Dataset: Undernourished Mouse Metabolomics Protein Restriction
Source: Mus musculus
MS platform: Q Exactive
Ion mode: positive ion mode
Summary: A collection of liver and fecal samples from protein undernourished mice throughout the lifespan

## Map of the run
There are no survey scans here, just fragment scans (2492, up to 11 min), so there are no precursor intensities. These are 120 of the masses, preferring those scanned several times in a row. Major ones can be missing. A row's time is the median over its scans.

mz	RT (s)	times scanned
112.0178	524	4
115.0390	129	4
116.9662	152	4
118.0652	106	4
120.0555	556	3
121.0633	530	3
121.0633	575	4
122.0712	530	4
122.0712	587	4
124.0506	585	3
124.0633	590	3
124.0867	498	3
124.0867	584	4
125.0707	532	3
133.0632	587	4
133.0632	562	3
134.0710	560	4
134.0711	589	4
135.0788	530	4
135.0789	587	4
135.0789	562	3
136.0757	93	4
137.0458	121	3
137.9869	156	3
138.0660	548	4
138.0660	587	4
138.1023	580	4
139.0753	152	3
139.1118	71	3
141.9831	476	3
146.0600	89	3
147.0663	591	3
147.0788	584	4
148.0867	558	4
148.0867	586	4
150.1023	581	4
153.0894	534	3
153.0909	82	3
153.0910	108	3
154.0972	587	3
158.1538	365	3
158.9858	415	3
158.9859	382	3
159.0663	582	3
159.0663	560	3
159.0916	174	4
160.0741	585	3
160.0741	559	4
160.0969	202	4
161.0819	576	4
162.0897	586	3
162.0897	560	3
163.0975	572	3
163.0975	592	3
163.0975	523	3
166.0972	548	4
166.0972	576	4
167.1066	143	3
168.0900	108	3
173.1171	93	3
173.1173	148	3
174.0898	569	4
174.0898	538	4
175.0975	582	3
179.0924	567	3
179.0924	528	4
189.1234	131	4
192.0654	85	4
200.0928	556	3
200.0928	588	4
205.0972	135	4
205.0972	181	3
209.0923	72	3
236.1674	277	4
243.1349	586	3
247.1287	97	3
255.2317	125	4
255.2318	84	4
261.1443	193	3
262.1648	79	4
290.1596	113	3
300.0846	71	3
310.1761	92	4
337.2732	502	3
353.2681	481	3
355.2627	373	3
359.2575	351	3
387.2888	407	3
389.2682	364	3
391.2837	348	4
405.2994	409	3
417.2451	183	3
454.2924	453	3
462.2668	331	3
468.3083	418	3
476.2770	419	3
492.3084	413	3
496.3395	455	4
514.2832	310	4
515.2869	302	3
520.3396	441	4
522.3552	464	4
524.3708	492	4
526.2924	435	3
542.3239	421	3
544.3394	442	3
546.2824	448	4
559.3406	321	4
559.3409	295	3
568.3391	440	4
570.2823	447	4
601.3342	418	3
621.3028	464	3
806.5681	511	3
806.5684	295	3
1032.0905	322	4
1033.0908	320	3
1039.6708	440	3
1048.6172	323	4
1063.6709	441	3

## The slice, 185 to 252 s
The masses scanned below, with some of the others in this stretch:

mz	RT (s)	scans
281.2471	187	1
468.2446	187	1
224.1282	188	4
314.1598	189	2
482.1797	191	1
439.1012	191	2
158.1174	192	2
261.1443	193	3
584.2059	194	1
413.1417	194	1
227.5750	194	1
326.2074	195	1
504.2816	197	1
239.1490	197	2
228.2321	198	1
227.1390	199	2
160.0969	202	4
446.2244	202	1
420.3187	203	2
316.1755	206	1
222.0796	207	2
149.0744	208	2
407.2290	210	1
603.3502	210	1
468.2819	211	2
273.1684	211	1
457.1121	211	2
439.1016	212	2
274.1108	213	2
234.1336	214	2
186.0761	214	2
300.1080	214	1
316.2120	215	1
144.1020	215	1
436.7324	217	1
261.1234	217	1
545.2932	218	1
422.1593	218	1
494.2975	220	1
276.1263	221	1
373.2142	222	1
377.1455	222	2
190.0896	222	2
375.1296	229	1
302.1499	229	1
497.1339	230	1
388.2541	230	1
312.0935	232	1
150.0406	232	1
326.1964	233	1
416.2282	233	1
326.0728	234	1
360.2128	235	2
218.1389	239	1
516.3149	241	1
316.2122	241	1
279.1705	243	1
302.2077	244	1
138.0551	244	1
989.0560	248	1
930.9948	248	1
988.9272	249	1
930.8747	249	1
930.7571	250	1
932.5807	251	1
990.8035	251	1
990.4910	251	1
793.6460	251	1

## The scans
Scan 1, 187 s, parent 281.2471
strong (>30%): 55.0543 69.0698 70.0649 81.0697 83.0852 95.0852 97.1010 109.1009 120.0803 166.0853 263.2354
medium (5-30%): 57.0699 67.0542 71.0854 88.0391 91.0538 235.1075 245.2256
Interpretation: Mass differences fit H2O to 263.2354, 2 H2O to 245.2256. Small ions: 109.1009 C8H13+, 97.1010 C7H13+, 95.0852 C7H11+, 83.0852 C6H11+, 81.0697 C6H9+, 71.0854 C5H11+, 70.0649 C4H8N+, 69.0698 C5H9+, 67.0542 C5H7+, 57.0699 C4H9+, 55.0543 C4H7+. Often a marker: 70.0649 (proline immonium); isomers are possible. Formula: undetermined. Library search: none.

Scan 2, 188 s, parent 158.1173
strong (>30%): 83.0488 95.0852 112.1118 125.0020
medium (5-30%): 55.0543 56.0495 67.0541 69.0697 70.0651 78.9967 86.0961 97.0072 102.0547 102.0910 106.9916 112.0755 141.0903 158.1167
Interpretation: The ion is C8H16NO2+.
Possible structures for C8H15NO2 [M+H]+ (probability): 2-aminooct-4-enoic acid, CCCC=CCC(N)C(=O)O (0.12); 2-amino-6-methylhept-5-enoic acid, CC(C)=CCCC(N)C(=O)O (0.03); other (0.85)
Peak assignments: 55.0543 = C4H7+; 56.0495 = C3H6N+; 67.0541 = C5H7+ (loss of C3H9NO2); 69.0697 = C5H9+ (loss of C3H7NO2); 70.0651 = C4H8N+ (loss of C4H8O2); 83.0488 = C5H7O+ (loss of C3H9NO); 86.0961 = C5H12N+ (loss of C3H4O2); 95.0852 = C7H11+ (loss of CH5NO2); 102.0547 = C4H8NO2+ (loss of C4H8); 102.0910 = C5H12NO+ (loss of C3H4O); 112.0755 = C6H10NO+ (loss of C2H6O); 112.1118 = C7H14N+ (loss of CH2O2); 141.0903 = C8H13O2+ (loss of NH3); 158.1167 = C8H16NO2+ precursor

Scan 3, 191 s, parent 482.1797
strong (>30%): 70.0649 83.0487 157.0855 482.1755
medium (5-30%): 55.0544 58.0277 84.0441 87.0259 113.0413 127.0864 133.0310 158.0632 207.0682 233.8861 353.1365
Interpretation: Mass differences fit C5H7NO3 to 353.1365. Small ions: 157.0855 C8H13O3+, 127.0864 C6H11N2O+, 84.0441 C4H6NO+, 83.0487 C5H7O+, 70.0649 C4H8N+, 55.0544 C4H7+. Often a marker: 84.0441 (glutamate or glutamine fragment), 70.0649 (proline immonium); isomers are possible. Tentative formulas, best first: C18H32N3O10S+ 0.12. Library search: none.

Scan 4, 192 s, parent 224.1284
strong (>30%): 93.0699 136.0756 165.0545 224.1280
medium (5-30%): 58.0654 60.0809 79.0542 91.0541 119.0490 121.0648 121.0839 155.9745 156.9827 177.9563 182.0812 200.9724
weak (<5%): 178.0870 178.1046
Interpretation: The ion is C12H18NO3+.
Peak assignments: 58.0654 = C3H8N+; 60.0809 = C3H10N+; 79.0542 = C6H7+; 91.0541 = C7H7+; 93.0699 = C7H9+; 119.0490 = C8H7O+; 121.0648 = C8H9O+; 136.0756 = C8H10NO+ (loss of C4H8O2); 165.0545 = C9H9O3+ (loss of C3H9N); 182.0812 = C9H12NO3+ (loss of C3H6); 224.1280 = C12H18NO3+ precursor

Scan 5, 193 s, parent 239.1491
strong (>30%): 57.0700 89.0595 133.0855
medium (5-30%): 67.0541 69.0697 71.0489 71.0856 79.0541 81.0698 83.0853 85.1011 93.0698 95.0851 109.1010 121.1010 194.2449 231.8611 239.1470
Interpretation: The ion is C10H23O6+.
Peak assignments: 57.0700 = C4H9+; 67.0541 = C5H7+; 69.0697 = C5H9+; 71.0489 = C4H7O+; 71.0856 = C5H11+; 79.0541 = C6H7+; 81.0698 = C6H9+; 83.0853 = C6H11+; 85.1011 = C6H13+; 89.0595 = C4H9O2+; 93.0698 = C7H9+; 95.0851 = C7H11+; 109.1010 = C8H13+; 121.1010 = C9H13+; 133.0855 = C6H13O3+; 239.1470 = C10H23O6+ precursor

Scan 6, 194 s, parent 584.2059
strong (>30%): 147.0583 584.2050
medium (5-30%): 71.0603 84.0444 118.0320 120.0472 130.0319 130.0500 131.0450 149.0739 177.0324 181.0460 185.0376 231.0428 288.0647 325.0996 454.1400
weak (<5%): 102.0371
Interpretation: Ion C21H38N5O10S2+, likely [M+H]+ of C21H37N5O10S2; structure open. Class: Carboxylic acids and derivatives.
Possible structures for C21H37N5O10S2 [M+H]+ (probability): CC(C)(CO)C(O)C(=O)NCCC(=O)NCCSSCC(NC(=O)CCC(N)C(=O)O)C(=O)NCC(=O)O (in silico) (0.20); other (0.80)
Peak assignments: 71.0603 = C3H7N2+; 84.0444 = C4H6NO+; 102.0371 = C4H8NS+; 118.0320 = C4H8NOS+; 120.0472 = C4H10NOS+; 130.0319 = C5H8NOS+; 130.0500 = C5H8NO3+; 131.0450 = C4H7N2O3+; 147.0583 = C5H11N2OS+; 149.0739 = C5H13N2OS+; 454.1400 = C15H28N5O7S2+; 584.2050 = C21H38N5O10S2+ precursor

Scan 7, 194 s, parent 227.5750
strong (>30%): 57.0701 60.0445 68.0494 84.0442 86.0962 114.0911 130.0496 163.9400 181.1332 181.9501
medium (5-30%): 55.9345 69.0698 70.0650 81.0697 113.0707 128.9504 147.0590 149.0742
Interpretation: Formula: undetermined. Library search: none.

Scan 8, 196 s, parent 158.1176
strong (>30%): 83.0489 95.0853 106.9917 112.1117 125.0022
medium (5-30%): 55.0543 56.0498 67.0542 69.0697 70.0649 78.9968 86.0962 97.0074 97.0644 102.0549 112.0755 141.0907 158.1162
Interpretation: The ion is C8H16NO2+.
Possible structures for C8H15NO2 [M+H]+ (probability): 2-aminooct-4-enoic acid, CCCC=CCC(N)C(=O)O (0.12); 2-amino-6-methylhept-5-enoic acid, CC(C)=CCCC(N)C(=O)O (0.03); other (0.85)
Peak assignments: 55.0543 = C4H7+; 56.0498 = C3H6N+; 67.0542 = C5H7+ (loss of C3H9NO2); 69.0697 = C5H9+ (loss of C3H7NO2); 70.0649 = C4H8N+ (loss of C4H8O2); 83.0489 = C5H7O+ (loss of C3H9NO); 86.0962 = C5H12N+ (loss of C3H4O2); 95.0853 = C7H11+ (loss of CH5NO2); 97.0644 = C6H9O+ (loss of C2H7NO); 102.0549 = C4H8NO2+ (loss of C4H8); 112.0755 = C6H10NO+ (loss of C2H6O); 112.1117 = C7H14N+ (loss of CH2O2); 141.0907 = C8H13O2+ (loss of NH3); 158.1162 = C8H16NO2+ precursor

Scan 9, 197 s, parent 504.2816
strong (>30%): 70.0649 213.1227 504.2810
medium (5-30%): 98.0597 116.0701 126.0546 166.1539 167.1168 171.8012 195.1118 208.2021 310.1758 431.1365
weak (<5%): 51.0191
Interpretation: Likely O=C(O)C1CCCN1C(=O)C1CCCN1C(=O)C1CCCN1C(=O)C1CCCN1C(=O)C1CCCN1 or a close isomer (C25H37N5O6, [M+H]+).
Peak assignments: 70.0649 = C4H8N+; 98.0597 = C5H8NO+; 116.0701 = C5H10NO2+; 126.0546 = C6H8NO2+; 167.1168 = C9H15N2O+; 195.1118 = C10H15N2O2+; 213.1227 = C10H17N2O3+; 310.1758 = C15H24N3O4+; 504.2810 = C25H38N5O6+ precursor

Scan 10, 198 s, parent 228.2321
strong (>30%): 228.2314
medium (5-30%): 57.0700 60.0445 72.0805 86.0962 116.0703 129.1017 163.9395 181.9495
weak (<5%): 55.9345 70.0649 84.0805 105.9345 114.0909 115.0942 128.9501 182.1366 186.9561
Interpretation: The ion is C14H30NO+.
Possible structures for C14H29NO [M+H]+ (probability): Tetradecanamide, CCCCCCCCCCCCCC(N)=O (0.07); N-dodecylacetamide, CCCCCCCCCCCCNC(C)=O (0.04); other (0.89)
Peak assignments: 57.0700 = C4H9+; 60.0445 = C2H6NO+; 70.0649 = C4H8N+; 72.0805 = C4H10N+; 84.0805 = C5H10N+; 86.0962 = C5H12N+; 114.0909 = C6H12NO+; 228.2314 = C14H30NO+ precursor

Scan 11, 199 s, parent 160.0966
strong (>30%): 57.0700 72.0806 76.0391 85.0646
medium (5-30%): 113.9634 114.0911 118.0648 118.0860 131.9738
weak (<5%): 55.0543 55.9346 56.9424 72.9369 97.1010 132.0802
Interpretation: Ion C7H14NO3+, likely [M+H]+ of C7H13NO3; structure open. Class: Carboxylic acids and derivatives.
Possible structures for C7H13NO3 [M+H]+ (probability): Gly-C5:0, CCCCC(=O)NCC(=O)O (0.31); Isovalerylglycine, CC(C)CC(=O)NCC(=O)O (0.15); 2-methylbutyrylglycine, CCC(C)C(=O)NCC(=O)O (0.05); other (0.49)
Peak assignments: 57.0700 = C4H9+; 72.0806 = C4H10N+ (loss of C3H4O3); 76.0391 = C2H6NO2+ (loss of C5H8O); 85.0646 = C5H9O+ (loss of C2H5NO2); 114.0911 = C6H12NO+ (loss of CH2O2); 118.0860 = C5H12NO2+ (loss of C2H2O)

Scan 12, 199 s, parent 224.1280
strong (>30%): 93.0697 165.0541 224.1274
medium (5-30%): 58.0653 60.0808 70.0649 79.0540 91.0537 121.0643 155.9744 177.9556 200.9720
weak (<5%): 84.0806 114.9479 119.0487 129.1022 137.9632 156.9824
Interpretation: The ion is C12H18NO3+.
Peak assignments: 58.0653 = C3H8N+; 60.0808 = C3H10N+; 70.0649 = C4H8N+; 79.0540 = C6H7+; 84.0806 = C5H10N+; 91.0537 = C7H7+; 93.0697 = C7H9+; 119.0487 = C8H7O+; 121.0643 = C8H9O+; 165.0541 = C9H9O3+ (loss of C3H9N); 224.1274 = C12H18NO3+ precursor

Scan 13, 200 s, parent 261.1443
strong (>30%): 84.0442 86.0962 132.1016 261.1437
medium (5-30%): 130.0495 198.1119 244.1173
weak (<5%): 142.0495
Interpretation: [M+H]+ of gamma-Glutamylleucine (C11H20N2O5); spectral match. CC(C)CC(N=C(O)CCC(N)C(=O)O)C(=O)O Regioisomers cannot be ruled out by MS2. (Organic acids and derivatives / Carboxylic acids and derivatives).
Peak assignments: 84.0442 = C4H6NO+; 86.0962 = C5H12N+; 130.0495 = C5H8NO3+; 132.1016 = C6H14NO2+; 142.0495 = C6H8NO3+; 198.1119 = C10H16NO3+ (loss of CH5NO2); 244.1173 = C11H18NO5+ (loss of NH3); 261.1437 = C11H21N2O5+ precursor

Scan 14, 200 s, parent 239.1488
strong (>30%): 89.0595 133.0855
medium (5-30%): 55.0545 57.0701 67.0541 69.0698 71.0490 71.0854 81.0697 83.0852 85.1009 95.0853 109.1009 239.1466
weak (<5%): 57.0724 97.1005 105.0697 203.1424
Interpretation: The ion is C10H23O6+.
Peak assignments: 55.0545 = C4H7+; 57.0701 = C4H9+; 67.0541 = C5H7+; 69.0698 = C5H9+; 71.0490 = C4H7O+; 71.0854 = C5H11+; 81.0697 = C6H9+; 83.0852 = C6H11+; 85.1009 = C6H13+; 89.0595 = C4H9O2+; 95.0853 = C7H11+; 97.1005 = C7H13+; 105.0697 = C8H9+; 109.1009 = C8H13+; 133.0855 = C6H13O3+; 239.1466 = C10H23O6+ precursor

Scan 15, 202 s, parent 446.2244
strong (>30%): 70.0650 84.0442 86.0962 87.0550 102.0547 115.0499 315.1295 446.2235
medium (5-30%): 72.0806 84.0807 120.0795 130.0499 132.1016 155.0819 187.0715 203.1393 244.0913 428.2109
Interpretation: [M+H]+ of C18H31N5O8; a weak lead is CC(C)CC(NC(=O)C(C)NC(=O)C(CCC(=O)O)NC(=O)CNC(=O)CN)C(=O)O or something close to it. Class: Carboxylic acids and derivatives.
Possible structures for C18H31N5O8 [M+H]+ (probability): CC(C)CC(NC(=O)C(C)NC(=O)C(CCC(=O)O)NC(=O)CNC(=O)CN)C(=O)O (0.18); other (0.82)
Peak assignments: 70.0650 = C4H8N+; 72.0806 = C4H10N+; 84.0442 = C4H6NO+; 84.0807 = C5H10N+; 86.0962 = C5H12N+; 87.0550 = C3H7N2O+; 102.0547 = C4H8NO2+; 115.0499 = C4H7N2O2+; 120.0795 = C8H10N+; 130.0499 = C5H8NO3+; 132.1016 = C6H14NO2+; 155.0819 = C7H11N2O2+; 187.0715 = C7H11N2O4+; 203.1393 = C9H19N2O3+; 244.0913 = C9H14N3O5+; 315.1295 = C12H19N4O6+; 446.2235 = C18H32N5O8+ precursor

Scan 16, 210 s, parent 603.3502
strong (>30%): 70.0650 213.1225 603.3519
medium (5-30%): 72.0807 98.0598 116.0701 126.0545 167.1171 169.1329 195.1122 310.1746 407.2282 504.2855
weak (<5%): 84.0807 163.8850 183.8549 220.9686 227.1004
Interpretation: Likely CC(C)C(N)C(=O)N1CCCC1C(=O)N1CCCC1C(=O)N1CCCC1C(=O)N1CCCC1C(=O)N1CCCC1C(=O)O or a close isomer (C30H46N6O7, [M+H]+). Class: Polypeptides.
Peak assignments: 70.0650 = C4H8N+; 72.0807 = C4H10N+; 84.0807 = C5H10N+; 98.0598 = C5H8NO+; 116.0701 = C5H10NO2+; 126.0545 = C6H8NO2+; 167.1171 = C9H15N2O+; 169.1329 = C9H17N2O+; 195.1122 = C10H15N2O2+; 213.1225 = C10H17N2O3+; 310.1746 = C15H24N3O4+; 407.2282 = C20H31N4O5+; 603.3519 = C30H47N6O7+ precursor

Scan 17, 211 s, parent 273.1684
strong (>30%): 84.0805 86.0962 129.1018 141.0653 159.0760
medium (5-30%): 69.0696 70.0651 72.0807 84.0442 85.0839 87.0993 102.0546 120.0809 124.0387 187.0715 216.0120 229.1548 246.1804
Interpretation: Small ions: 129.1018 C6H13N2O+, 120.0809 C8H10N+, 86.0962 C5H12N+, 84.0805 C5H10N+, 84.0442 C4H6NO+, 72.0807 C4H10N+, 70.0651 C4H8N+, 69.0696 C5H9+. Often a marker: 84.0805 (lysine or pipecolate immonium), 84.0442 (glutamate or glutamine fragment), 70.0651 (proline immonium); isomers are possible. Formula: undetermined. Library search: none.

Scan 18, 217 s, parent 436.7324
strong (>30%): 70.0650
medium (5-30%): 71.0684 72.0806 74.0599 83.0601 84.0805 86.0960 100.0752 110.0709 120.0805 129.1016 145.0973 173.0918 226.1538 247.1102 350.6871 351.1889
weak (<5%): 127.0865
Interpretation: Small ions: 173.0918 C7H13N2O3+, 145.0973 C6H13N2O2+, 129.1016 C6H13N2O+, 120.0805 C8H10N+, 110.0709 C5H8N3+, 100.0752 C5H10NO+, 86.0960 C5H12N+, 84.0805 C5H10N+, 83.0601 C4H7N2+, 74.0599 C3H8NO+, 72.0806 C4H10N+, 70.0650 C4H8N+. Often a marker: 110.0709 (histidine immonium), 84.0805 (lysine or pipecolate immonium), 70.0650 (proline immonium); isomers are possible. Formula: undetermined. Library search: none.

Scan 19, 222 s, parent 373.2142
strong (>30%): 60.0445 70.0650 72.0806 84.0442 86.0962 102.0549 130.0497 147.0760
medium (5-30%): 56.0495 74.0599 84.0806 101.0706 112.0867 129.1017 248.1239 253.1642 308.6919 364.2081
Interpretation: Small ions: 147.0760 C5H11N2O3+, 130.0497 C5H8NO3+, 129.1017 C6H13N2O+, 112.0867 C5H10N3+, 102.0549 C4H8NO2+, 101.0706 C4H9N2O+, 86.0962 C5H12N+, 84.0806 C5H10N+, 84.0442 C4H6NO+, 74.0599 C3H8NO+, 72.0806 C4H10N+, 70.0650 C4H8N+, 60.0445 C2H6NO+, 56.0495 C3H6N+. Often a marker: 86.0962 (leucine or isoleucine immonium), 84.0806 (lysine or pipecolate immonium), 84.0442 (glutamate or glutamine fragment); isomers are possible. Formula: undetermined. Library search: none.

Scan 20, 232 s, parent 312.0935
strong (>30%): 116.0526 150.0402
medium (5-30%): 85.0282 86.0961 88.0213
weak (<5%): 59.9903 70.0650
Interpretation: [M+H]+ of C11H21NO5S2, probably CCN(CC)C(=S)SC1OC(CO)C(O)C(O)C1O. Class: Organooxygen compounds.
Possible structures for C11H21NO5S2 [M+H]+ (probability): CCN(CC)C(=S)SC1OC(CO)C(O)C(O)C1O (0.72); other (0.28)
Peak assignments: 59.9903 = CH2NS+; 70.0650 = C4H8N+; 85.0282 = C4H5O2+; 86.0961 = C5H12N+; 88.0213 = C3H6NS+; 116.0526 = C5H10NS+ (*C(=S)N(CC)CC); 150.0402 = C5H12NS2+ (*SC(=S)N(CC)CC)

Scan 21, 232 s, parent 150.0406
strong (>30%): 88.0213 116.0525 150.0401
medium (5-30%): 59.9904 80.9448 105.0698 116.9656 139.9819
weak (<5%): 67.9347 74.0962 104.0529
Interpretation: [M+H]+ of C5H11NS2, probably Diethyldithiocarbamic acid, CCN(CC)C(=S)S. Class: Thioureas.
Possible structures for C5H11NS2 [M+H]+ (probability): Diethyldithiocarbamic acid, CCN(CC)C(=S)S (0.76); other (0.24)
Peak assignments: 59.9904 = CH2NS+ (loss of C4H10S); 74.0962 = C4H12N+ (*N(CC)CC); 88.0213 = C3H6NS+ (loss of C2H6S); 116.0525 = C5H10NS+ (loss of H2S); 150.0401 = C5H12NS2+ precursor

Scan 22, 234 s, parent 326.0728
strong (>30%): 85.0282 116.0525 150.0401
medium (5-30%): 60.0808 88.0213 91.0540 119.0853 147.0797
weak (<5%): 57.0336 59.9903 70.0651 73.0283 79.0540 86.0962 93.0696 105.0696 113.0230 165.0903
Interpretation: [M+H]+ of C11H19NO6S2, probably CCN(CC)C(=S)SC1OC(C(=O)O)C(O)C(O)C1O.
Possible structures for C11H19NO6S2 [M+H]+ (probability): CCN(CC)C(=S)SC1OC(C(=O)O)C(O)C(O)C1O (0.75); other (0.25)
Peak assignments: 60.0808 = C3H10N+; 73.0283 = C3H5O2+; 79.0540 = C6H7+; 85.0282 = C4H5O2+; 88.0213 = C3H6NS+; 91.0540 = C7H7+; 105.0696 = C8H9+; 113.0230 = C5H5O3+; 116.0525 = C5H10NS+ (*C(=S)N(CC)CC); 119.0853 = C9H11+; 147.0797 = C10H11O+; 150.0401 = C5H12NS2+ (*SC(=S)N(CC)CC)

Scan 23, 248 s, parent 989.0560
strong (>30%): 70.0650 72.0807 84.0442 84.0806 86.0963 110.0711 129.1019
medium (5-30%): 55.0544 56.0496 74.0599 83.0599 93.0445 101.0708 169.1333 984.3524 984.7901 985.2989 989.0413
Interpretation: Small ions: 169.1333 C9H17N2O+, 129.1019 C6H13N2O+, 110.0711 C5H8N3+, 101.0708 C4H9N2O+, 93.0445 C5H5N2+, 86.0963 C5H12N+, 84.0806 C5H10N+, 84.0442 C4H6NO+, 83.0599 C4H7N2+, 74.0599 C3H8NO+, 72.0807 C4H10N+, 70.0650 C4H8N+, 56.0496 C3H6N+, 55.0544 C4H7+. Often a marker: 110.0711 (histidine immonium), 86.0963 (leucine or isoleucine immonium), 84.0806 (lysine or pipecolate immonium); isomers are possible. Formula: undetermined. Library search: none.

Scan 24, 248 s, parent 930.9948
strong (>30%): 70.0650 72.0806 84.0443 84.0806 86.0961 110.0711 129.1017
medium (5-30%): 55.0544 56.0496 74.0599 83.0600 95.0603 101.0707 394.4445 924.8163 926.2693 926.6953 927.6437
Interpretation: Small ions: 129.1017 C6H13N2O+, 110.0711 C5H8N3+, 101.0707 C4H9N2O+, 95.0603 C5H7N2+, 86.0961 C5H12N+, 84.0806 C5H10N+, 84.0443 C4H6NO+, 83.0600 C4H7N2+, 74.0599 C3H8NO+, 72.0806 C4H10N+, 70.0650 C4H8N+, 56.0496 C3H6N+, 55.0544 C4H7+. Often a marker: 110.0711 (histidine immonium), 86.0961 (leucine or isoleucine immonium), 84.0806 (lysine or pipecolate immonium); isomers are possible. Formula: undetermined. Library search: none.

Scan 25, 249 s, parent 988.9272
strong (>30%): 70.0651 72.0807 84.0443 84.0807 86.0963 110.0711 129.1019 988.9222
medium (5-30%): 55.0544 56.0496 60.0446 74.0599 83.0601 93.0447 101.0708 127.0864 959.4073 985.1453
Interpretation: Small ions: 129.1019 C6H13N2O+, 127.0864 C6H11N2O+, 110.0711 C5H8N3+, 101.0708 C4H9N2O+, 93.0447 C5H5N2+, 86.0963 C5H12N+, 84.0807 C5H10N+, 84.0443 C4H6NO+, 83.0601 C4H7N2+, 74.0599 C3H8NO+, 72.0807 C4H10N+, 70.0651 C4H8N+, 60.0446 C2H6NO+, 56.0496 C3H6N+, 55.0544 C4H7+. Often a marker: 110.0711 (histidine immonium), 86.0963 (leucine or isoleucine immonium), 84.0807 (lysine or pipecolate immonium); isomers are possible. Formula: undetermined. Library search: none.

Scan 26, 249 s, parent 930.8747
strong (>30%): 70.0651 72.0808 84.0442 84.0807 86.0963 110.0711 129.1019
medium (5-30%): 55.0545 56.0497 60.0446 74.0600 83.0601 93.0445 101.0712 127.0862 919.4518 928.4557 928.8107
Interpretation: Small ions: 129.1019 C6H13N2O+, 127.0862 C6H11N2O+, 110.0711 C5H8N3+, 101.0712 C4H9N2O+, 93.0445 C5H5N2+, 86.0963 C5H12N+, 84.0807 C5H10N+, 84.0442 C4H6NO+, 83.0601 C4H7N2+, 74.0600 C3H8NO+, 72.0808 C4H10N+, 70.0651 C4H8N+, 60.0446 C2H6NO+, 56.0497 C3H6N+, 55.0545 C4H7+. Often a marker: 110.0711 (histidine immonium), 86.0963 (leucine or isoleucine immonium), 84.0807 (lysine or pipecolate immonium); isomers are possible. Formula: undetermined. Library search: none.

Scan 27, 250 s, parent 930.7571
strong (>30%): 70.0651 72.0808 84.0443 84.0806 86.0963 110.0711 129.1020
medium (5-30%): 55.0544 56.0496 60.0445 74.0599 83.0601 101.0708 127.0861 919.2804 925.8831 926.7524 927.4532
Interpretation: Small ions: 129.1020 C6H13N2O+, 127.0861 C6H11N2O+, 110.0711 C5H8N3+, 101.0708 C4H9N2O+, 86.0963 C5H12N+, 84.0806 C5H10N+, 84.0443 C4H6NO+, 83.0601 C4H7N2+, 74.0599 C3H8NO+, 72.0808 C4H10N+, 70.0651 C4H8N+, 60.0445 C2H6NO+, 56.0496 C3H6N+, 55.0544 C4H7+. Often a marker: 110.0711 (histidine immonium), 86.0963 (leucine or isoleucine immonium), 84.0806 (lysine or pipecolate immonium); isomers are possible. Formula: undetermined. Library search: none.

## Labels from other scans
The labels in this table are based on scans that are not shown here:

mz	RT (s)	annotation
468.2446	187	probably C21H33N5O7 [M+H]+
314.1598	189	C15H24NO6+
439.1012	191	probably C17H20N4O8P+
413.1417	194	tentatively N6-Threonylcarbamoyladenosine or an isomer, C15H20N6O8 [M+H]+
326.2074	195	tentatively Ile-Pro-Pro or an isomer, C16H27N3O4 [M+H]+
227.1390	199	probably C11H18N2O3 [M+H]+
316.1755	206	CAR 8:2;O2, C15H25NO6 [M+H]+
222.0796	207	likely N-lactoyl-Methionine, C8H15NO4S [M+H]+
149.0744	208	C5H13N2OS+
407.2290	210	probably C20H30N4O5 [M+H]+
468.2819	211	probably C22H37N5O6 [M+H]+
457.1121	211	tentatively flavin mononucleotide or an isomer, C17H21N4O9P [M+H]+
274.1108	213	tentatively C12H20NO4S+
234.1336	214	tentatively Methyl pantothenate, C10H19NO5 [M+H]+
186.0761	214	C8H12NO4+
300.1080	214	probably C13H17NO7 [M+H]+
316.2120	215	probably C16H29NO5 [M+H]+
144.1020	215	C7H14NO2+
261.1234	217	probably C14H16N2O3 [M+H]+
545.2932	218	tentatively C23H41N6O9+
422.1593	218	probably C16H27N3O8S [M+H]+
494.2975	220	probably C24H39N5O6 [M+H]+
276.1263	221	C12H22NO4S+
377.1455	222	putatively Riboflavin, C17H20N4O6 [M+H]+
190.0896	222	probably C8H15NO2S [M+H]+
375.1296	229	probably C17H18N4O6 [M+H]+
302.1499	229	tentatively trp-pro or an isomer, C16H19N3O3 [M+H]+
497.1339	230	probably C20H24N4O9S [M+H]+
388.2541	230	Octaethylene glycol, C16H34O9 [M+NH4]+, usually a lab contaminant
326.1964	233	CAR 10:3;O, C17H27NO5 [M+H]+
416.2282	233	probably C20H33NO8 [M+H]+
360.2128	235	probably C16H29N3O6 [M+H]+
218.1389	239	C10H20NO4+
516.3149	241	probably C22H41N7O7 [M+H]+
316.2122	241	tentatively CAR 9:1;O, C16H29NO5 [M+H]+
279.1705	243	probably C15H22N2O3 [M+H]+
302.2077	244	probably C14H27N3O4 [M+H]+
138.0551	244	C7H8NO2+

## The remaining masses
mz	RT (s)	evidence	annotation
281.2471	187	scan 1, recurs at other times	unknown (perhaps background, or a peak's tail)
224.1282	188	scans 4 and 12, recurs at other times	C12H18NO3+ (perhaps background, or a peak's tail)
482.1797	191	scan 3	unknown
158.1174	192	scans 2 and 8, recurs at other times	C8H16NO2+ (perhaps background, or a peak's tail)
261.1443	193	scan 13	putatively gamma-Glutamylleucine or an isomer, C11H20N2O5 [M+H]+
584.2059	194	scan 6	probably C21H37N5O10S2 [M+H]+
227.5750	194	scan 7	unknown
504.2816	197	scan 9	likely O=C(O)C1CCCN1C(=O)C1CCCN1C(=O)C1CCCN1C(=O)C1CCCN1C(=O)C1CCCN1 or an isomer, C25H37N5O6 [M+H]+
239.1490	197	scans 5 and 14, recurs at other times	C10H23O6+ (perhaps background, or a peak's tail)
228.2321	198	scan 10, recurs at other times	C14H30NO+ (perhaps background, or a peak's tail)
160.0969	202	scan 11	probably C7H13NO3 [M+H]+
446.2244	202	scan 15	tentatively CC(C)CC(NC(=O)C(C)NC(=O)C(CCC(=O)O)NC(=O)CNC(=O)CN)C(=O)O or an isomer, C18H31N5O8 [M+H]+
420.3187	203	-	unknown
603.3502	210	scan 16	likely CC(C)C(N)C(=O)N1CCCC1C(=O)N1CCCC1C(=O)N1CCCC1C(=O)N1CCCC1C(=O)N1CCCC1C(=O)O or an isomer, C30H46N6O7 [M+H]+
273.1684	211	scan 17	unknown
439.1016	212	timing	probably [M+H-H2O]+ of the molecule that gives 457.1121 (tentatively flavin mononucleotide or an isomer)
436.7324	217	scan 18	unknown
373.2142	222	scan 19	unknown
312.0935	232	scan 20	likely CCN(CC)C(=S)SC1OC(CO)C(O)C(O)C1O, C11H21NO5S2 [M+H]+
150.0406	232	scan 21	likely Diethyldithiocarbamic acid, C5H11NS2 [M+H]+, usually a lab contaminant
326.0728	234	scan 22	likely CCN(CC)C(=S)SC1OC(C(=O)O)C(O)C(O)C1O, C11H19NO6S2 [M+H]+
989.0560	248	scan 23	unknown
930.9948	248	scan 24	unknown
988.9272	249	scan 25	unknown
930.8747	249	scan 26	unknown
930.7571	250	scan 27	unknown
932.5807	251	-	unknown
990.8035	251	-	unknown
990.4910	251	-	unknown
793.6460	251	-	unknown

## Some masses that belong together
- At 211 s, 2 masses probably come from one molecule, tentatively flavin mononucleotide or an isomer (C17H21N4O9P): 457.1121 [M+H]+ and 439.1016 [M+H-H2O]+.